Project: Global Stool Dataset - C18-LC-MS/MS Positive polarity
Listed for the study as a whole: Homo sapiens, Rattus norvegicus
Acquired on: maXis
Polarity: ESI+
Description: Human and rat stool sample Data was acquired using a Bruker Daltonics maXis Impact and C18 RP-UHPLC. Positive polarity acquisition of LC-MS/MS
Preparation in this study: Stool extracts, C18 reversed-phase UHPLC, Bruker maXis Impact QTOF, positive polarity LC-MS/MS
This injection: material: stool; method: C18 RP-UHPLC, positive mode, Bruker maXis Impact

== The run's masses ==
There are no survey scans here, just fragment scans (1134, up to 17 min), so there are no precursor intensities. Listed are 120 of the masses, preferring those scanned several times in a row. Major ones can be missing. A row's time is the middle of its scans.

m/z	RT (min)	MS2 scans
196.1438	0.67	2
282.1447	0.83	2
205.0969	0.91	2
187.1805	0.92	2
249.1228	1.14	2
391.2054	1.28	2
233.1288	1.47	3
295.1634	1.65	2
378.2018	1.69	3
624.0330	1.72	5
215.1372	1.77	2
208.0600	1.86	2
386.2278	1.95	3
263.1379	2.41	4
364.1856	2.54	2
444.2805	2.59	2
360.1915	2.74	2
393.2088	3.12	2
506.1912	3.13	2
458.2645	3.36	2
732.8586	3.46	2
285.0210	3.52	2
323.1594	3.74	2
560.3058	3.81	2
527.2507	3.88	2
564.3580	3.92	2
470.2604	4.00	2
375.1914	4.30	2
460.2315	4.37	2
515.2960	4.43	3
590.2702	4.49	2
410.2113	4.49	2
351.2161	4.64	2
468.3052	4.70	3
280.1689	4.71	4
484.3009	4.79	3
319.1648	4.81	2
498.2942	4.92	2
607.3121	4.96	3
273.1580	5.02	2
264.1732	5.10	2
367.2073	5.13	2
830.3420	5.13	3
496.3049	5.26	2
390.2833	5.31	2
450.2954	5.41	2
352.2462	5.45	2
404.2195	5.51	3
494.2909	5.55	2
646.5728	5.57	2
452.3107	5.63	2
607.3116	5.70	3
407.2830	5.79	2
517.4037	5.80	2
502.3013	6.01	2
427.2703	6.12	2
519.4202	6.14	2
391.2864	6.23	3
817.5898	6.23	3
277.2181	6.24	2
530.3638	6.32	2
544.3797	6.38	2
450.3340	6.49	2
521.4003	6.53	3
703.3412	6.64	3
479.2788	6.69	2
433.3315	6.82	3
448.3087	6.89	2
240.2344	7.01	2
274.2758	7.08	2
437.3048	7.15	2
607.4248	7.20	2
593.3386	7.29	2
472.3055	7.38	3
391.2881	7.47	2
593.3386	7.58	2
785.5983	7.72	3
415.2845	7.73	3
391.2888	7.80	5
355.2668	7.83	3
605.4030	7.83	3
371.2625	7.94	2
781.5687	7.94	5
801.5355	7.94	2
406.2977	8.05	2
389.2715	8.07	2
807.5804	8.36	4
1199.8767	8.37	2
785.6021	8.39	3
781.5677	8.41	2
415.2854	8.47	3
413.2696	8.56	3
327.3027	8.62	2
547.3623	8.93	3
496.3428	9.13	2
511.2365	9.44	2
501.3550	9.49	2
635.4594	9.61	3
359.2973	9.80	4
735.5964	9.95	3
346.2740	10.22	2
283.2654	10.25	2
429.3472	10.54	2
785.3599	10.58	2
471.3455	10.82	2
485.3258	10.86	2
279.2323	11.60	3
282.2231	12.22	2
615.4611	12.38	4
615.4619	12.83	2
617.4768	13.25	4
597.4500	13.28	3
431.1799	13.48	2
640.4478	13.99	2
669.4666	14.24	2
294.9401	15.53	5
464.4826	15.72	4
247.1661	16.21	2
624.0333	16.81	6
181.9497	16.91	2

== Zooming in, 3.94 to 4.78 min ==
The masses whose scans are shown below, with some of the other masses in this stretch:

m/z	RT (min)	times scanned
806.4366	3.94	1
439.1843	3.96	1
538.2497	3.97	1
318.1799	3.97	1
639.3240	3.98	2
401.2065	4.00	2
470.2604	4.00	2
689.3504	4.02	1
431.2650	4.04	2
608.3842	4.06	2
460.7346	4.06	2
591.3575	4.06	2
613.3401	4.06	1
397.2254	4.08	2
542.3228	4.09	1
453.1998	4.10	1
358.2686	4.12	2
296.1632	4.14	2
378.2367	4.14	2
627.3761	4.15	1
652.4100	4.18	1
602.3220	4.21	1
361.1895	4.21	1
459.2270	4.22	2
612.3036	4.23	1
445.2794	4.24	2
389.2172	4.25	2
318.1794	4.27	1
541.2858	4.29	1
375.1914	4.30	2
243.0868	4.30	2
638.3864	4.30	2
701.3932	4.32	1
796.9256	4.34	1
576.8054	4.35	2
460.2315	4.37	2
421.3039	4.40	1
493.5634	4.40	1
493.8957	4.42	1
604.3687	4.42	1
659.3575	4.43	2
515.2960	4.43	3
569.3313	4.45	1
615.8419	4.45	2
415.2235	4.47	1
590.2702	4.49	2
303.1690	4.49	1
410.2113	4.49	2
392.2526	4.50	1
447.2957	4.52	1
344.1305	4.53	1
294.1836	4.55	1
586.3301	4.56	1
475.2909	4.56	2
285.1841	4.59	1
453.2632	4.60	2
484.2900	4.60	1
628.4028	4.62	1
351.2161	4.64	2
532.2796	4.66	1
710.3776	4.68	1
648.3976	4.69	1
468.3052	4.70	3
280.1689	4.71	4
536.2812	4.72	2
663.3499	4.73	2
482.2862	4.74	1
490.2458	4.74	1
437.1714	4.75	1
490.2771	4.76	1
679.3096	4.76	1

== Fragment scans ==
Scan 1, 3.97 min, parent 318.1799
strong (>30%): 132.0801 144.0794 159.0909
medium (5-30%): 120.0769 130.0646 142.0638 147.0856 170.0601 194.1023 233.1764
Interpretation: No confident match or formula.

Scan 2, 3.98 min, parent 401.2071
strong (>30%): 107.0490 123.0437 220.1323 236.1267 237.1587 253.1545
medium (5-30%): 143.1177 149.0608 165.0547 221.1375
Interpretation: C22H29N2O5+; most likely C22H28N2O5 as [M+H]+. No structure assigned. Estimated probability 0.94. Likely class: Phenols.
Peak formulas, by exact mass: 107.0490: C7H7O+; 123.0437: C7H7O2+; 143.1177: C7H15N2O+; 149.0608: C9H9O2+; 165.0547: C9H9O3+; 253.1545: C13H21N2O3+
Candidates for C22H28N2O5 [M+H]+, with the chance of each: O=C(CCc1ccc(O)cc1)NCCCCNC(=O)CCc1ccc(O)c(O)c1 (in silico) 22%; something else 78%

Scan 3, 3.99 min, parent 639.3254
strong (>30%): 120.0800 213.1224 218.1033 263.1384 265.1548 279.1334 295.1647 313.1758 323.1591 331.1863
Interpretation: C30H47N4O11+; most likely C30H46N4O11 as [M+H]+. No structure assigned. This scan alone may not settle the call. Estimated probability 0.84.
Peak formulas, by exact mass: 218.1033: C9H16NO5+; 265.1548: C14H21N2O3+; 313.1758: C15H25N2O5+; 331.1863: C15H27N2O6+
Candidates for C30H46N4O11 [M+H]+, with the chance of each: CC(C)CC(NC(=O)C(NCC(=O)C(O)C(O)C(O)CO)C(C)O)C(=O)NC(Cc1ccccc1)C(=O)N1CCCC1C(=O)O (in silico) 15%; something else 85%

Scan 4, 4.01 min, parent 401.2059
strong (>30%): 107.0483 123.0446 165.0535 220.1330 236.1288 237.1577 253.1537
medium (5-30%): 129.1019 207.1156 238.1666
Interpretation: Small ions: 123.0446 C7H7O2+.

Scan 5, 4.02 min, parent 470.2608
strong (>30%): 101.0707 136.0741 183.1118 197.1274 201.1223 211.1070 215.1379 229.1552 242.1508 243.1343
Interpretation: Best ion formula, uncertain: C21H36N5O7+. This scan alone may not settle the call. Estimated probability 0.54.
Peak formulas, by exact mass: 101.0707: C4H9N2O+; 183.1118: C7H13N5O+•; 197.1274: C8H15N5O+•; 229.1552: C11H21N2O3+; 242.1508: C11H20N3O3+; 243.1343: C11H19N2O4+

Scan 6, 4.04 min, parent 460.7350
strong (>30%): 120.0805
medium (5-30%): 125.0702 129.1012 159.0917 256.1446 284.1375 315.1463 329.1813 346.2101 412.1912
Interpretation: Small ions: 159.0917 C10H11N2+, 120.0805 C8H10N+. Commonly read as 159.0917 (tryptophan immonium), 120.0805 (phenylalanine immonium), though other structures fit.

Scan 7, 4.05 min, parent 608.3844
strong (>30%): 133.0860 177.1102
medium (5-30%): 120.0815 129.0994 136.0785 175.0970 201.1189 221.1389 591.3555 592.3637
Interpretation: Losses from the precursor: NH3 to 591.3555. Small ions: 120.0815 C8H10N+. Commonly read as 120.0815 (phenylalanine immonium), though other structures fit.

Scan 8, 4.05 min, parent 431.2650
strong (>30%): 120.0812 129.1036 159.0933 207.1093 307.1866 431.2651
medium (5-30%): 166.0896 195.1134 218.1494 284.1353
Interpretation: Small ions: 129.1036 C6H13N2O+, 120.0812 C8H10N+. Commonly read as 120.0812 (phenylalanine immonium), though other structures fit.

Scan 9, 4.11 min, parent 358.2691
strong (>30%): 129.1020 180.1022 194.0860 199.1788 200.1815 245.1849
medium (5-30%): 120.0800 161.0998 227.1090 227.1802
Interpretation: No annotation.

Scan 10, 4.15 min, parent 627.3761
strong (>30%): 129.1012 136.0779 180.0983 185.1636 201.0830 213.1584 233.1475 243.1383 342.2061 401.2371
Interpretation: Not annotated.

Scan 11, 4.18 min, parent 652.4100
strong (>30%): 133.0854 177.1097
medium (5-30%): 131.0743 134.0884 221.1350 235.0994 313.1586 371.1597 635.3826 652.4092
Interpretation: Best ion formula, uncertain: C35H58NO10+. The call may need more than this one scan.

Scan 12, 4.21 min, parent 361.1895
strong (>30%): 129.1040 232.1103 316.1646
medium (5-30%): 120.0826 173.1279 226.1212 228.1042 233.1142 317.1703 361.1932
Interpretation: Not annotated.

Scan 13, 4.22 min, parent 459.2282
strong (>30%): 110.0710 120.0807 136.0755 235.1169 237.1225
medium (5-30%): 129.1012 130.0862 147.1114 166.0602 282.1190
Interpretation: Small ions: 120.0807 C8H10N+, 110.0710 C5H8N3+. Commonly read as 120.0807 (phenylalanine immonium), 110.0710 (histidine immonium), though other structures fit.

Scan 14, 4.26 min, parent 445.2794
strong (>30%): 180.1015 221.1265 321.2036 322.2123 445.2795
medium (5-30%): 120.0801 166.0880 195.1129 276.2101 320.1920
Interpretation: Unknown.

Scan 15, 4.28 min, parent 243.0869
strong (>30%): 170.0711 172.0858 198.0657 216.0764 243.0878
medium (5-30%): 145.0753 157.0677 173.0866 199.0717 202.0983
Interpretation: Losses from the precursor: HCN to 216.0764, CH3NO to 198.0657.

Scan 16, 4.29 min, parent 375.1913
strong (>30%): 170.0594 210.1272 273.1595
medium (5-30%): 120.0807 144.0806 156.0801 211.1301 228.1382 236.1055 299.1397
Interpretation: Small ions: 144.0806 C10H10N+, 120.0807 C8H10N+.

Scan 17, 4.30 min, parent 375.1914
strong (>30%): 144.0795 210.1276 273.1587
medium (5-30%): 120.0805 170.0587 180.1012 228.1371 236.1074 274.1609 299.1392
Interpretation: Best ion formula, uncertain: C15H27N4O7+. The call may need more than this one scan. Estimated probability 0.55.
Peak formulas, by exact mass: 120.0805: C8H10N+; 180.1012: C8H12N4O+•

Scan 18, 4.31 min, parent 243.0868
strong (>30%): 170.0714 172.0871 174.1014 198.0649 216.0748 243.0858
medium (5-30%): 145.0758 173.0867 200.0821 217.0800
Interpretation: Best ion formula, uncertain: C10H12N4NaO2+. Estimated probability 0.54.
Peak formulas, by exact mass: 145.0758: C9H9N2+; 170.0714: C10H8N3+; 172.0871: C10H10N3+; 198.0649: C9H9N3NaO+; 216.0748: C9H11N3NaO2+; 243.0858: C10H12N4NaO2+ (precursor)

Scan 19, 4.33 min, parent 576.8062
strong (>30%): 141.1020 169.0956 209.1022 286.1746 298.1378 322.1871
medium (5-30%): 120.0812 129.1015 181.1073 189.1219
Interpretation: Small ions: 120.0812 C8H10N+. Commonly read as 120.0812 (phenylalanine immonium), though other structures fit.

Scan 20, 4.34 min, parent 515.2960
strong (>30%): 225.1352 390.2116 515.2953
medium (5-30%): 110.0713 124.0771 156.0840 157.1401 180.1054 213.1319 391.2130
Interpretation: Small ions: 110.0713 C5H8N3+. Commonly read as 110.0713 (histidine immonium), though other structures fit.

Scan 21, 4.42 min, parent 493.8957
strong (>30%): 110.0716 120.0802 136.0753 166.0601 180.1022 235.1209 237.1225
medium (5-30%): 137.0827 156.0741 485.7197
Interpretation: Small ions: 110.0716 C5H8N3+. Commonly read as 110.0716 (histidine immonium), though other structures fit.

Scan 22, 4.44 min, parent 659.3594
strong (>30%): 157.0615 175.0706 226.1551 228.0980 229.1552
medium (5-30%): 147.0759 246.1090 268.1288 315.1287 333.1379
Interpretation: Small ions: 157.0615 C6H9N2O3+.

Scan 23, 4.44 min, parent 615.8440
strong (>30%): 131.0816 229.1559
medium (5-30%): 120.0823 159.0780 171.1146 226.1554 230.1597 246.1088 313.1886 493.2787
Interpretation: Small ions: 131.0816 C5H11N2O2+.

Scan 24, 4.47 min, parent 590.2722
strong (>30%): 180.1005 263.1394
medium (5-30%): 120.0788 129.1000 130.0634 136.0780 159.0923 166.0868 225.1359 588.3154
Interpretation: Small ions: 159.0923 C10H11N2+. Commonly read as 159.0923 (tryptophan immonium), though other structures fit.

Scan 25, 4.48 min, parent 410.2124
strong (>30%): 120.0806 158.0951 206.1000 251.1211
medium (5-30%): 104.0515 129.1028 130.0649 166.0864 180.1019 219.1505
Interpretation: Best ion formula, uncertain: C20H32N3O4S+. This scan alone may not settle the call. Estimated probability 0.52.
Peak formulas, by exact mass: 120.0806: C8H10N+; 129.1028: C6H13N2O+; 130.0649: C9H8N+; 166.0864: C9H12NO2+; 180.1019: C10H14NO2+; 206.1000: C12H16NS+; 219.1505: C13H19N2O+; 251.1211: C13H19N2OS+
Candidates for C20H31N3O4S [M+H]+, with the chance of each: Met-Phe-Leu, CSCCC(N)C(=O)NC(Cc1ccccc1)C(=O)NC(CC(C)C)C(=O)O 24%; Met-Phe-Ile, CCC(C)C(NC(=O)C(Cc1ccccc1)NC(=O)C(N)CCSC)C(=O)O 3%; something else 73%

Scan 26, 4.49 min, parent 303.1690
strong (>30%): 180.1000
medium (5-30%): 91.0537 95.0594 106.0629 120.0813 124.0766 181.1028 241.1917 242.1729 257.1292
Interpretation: Best ion formula, uncertain: C15H24N2NaO3+. This scan alone may not settle the call.

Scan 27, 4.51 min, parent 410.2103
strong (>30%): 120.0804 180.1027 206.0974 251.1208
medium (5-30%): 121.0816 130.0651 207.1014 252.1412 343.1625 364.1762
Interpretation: Small ions: 130.0651 C9H8N+. Commonly read as 130.0651 (indole methylene), though other structures fit.

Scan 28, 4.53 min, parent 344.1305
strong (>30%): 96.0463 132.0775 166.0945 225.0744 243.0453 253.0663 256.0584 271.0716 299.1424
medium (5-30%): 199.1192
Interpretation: Losses from the precursor: C3H9NO2 to 253.0663.

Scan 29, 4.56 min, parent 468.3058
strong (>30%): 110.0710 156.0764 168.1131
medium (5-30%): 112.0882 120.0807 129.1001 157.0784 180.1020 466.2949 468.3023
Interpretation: Small ions: 168.1131 C8H14N3O+, 120.0807 C8H10N+, 110.0710 C5H8N3+. Commonly read as 110.0710 (histidine immonium), though other structures fit.

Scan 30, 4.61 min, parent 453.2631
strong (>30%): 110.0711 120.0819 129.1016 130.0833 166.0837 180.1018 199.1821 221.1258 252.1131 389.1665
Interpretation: Small ions: 120.0819 C8H10N+, 110.0711 C5H8N3+. Commonly read as 120.0819 (phenylalanine immonium), 110.0711 (histidine immonium), though other structures fit.

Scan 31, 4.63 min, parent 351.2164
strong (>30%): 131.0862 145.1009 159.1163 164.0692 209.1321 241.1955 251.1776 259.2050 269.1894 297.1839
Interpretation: Best ion formula, uncertain: C18H32NaO5+. The call may need more than this one scan. Estimated probability 0.61.
Peak formulas, by exact mass: 131.0862: C10H11+; 145.1009: C11H13+; 259.2050: C16H28NaO+

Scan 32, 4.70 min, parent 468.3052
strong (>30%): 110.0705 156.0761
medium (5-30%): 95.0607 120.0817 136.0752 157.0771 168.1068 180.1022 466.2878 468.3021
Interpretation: Small ions: 120.0817 C8H10N+, 95.0607 C5H7N2+.

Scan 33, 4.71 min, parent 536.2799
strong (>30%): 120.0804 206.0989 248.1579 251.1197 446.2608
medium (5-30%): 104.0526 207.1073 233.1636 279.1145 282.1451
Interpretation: Small ions: 120.0804 C8H10N+. Commonly read as 120.0804 (phenylalanine immonium), though other structures fit.

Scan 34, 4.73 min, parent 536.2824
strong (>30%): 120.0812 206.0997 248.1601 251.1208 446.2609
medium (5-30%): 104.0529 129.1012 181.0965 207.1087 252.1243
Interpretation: Small ions: 120.0812 C8H10N+. Commonly read as 120.0812 (phenylalanine immonium), though other structures fit.

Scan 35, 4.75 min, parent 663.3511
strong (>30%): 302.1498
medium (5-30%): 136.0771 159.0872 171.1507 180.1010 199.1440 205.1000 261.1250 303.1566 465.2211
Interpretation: Best ion formula, uncertain: C35H47N6O7+. This scan alone may not settle the call. Estimated probability 0.69.
Peak formulas, by exact mass: 136.0771: C8H10NO+; 171.1507: C9H19N2O+; 180.1010: C8H12N4O+•; 199.1440: C10H19N2O2+; 261.1250: C14H17N2O3+; 465.2211: C21H31N5O7+•
Candidates for C35H46N6O7 [M+H]+, with the chance of each: Tynorphin, CC(C)C(N)C(=O)NC(C(=O)NC(Cc1ccc(O)cc1)C(=O)N1CCCC1C(=O)NC(Cc1c[nH]c2ccccc12)C(=O)O)C(C)C 22%; something else 78%

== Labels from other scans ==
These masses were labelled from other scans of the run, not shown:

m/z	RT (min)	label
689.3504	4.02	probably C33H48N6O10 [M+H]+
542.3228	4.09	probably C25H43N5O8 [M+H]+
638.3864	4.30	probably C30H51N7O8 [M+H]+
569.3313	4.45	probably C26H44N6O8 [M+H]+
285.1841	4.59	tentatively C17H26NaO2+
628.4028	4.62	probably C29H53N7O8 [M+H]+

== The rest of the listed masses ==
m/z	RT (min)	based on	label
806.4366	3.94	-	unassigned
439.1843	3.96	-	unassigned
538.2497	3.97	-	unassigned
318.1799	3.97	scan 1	unassigned
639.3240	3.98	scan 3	probably C30H46N4O11 [M+H]+
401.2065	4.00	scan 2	probably C22H28N2O5 [M+H]+
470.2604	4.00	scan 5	tentatively C21H36N5O7+
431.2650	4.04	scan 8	unassigned
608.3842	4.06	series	likely an ethoxylated polymer, in a series with steps of C2H4O
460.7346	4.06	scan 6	unassigned
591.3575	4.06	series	likely an ethoxylated polymer, in a series with steps of C2H4O
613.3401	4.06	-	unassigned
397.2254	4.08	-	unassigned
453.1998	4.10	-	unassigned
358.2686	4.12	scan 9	unassigned
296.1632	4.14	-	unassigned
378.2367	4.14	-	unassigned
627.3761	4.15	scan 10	unassigned
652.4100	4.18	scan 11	tentatively C35H58NO10+, in a PEG-type series, so probably a contaminant
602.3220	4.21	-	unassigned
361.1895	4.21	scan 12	unassigned
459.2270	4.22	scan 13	unassigned
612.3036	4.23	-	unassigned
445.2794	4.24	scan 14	unassigned
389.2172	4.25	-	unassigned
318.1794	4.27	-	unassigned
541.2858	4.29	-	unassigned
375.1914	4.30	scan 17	tentatively C15H27N4O7+
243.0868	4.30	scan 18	tentatively C10H12N4NaO2+
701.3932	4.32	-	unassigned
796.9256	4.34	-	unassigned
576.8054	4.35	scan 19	unassigned
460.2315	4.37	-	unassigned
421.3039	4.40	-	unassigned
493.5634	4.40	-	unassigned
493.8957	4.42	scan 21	unassigned
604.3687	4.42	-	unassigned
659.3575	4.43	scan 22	unassigned
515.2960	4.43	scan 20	unassigned
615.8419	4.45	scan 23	unassigned
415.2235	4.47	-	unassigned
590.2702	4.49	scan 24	unassigned
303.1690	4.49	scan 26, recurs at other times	tentatively C15H24N2NaO3+ (perhaps background, or a peak's tail)
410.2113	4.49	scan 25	tentatively C20H32N3O4S+
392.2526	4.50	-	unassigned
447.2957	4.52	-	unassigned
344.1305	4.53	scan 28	unassigned
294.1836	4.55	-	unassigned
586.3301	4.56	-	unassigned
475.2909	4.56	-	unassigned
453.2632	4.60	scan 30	unassigned
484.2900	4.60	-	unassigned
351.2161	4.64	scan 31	tentatively C18H32NaO5+
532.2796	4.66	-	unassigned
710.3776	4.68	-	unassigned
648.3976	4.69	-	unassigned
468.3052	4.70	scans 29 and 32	unassigned
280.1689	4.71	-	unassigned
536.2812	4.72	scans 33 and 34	unassigned
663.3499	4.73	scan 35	tentatively C35H47N6O7+
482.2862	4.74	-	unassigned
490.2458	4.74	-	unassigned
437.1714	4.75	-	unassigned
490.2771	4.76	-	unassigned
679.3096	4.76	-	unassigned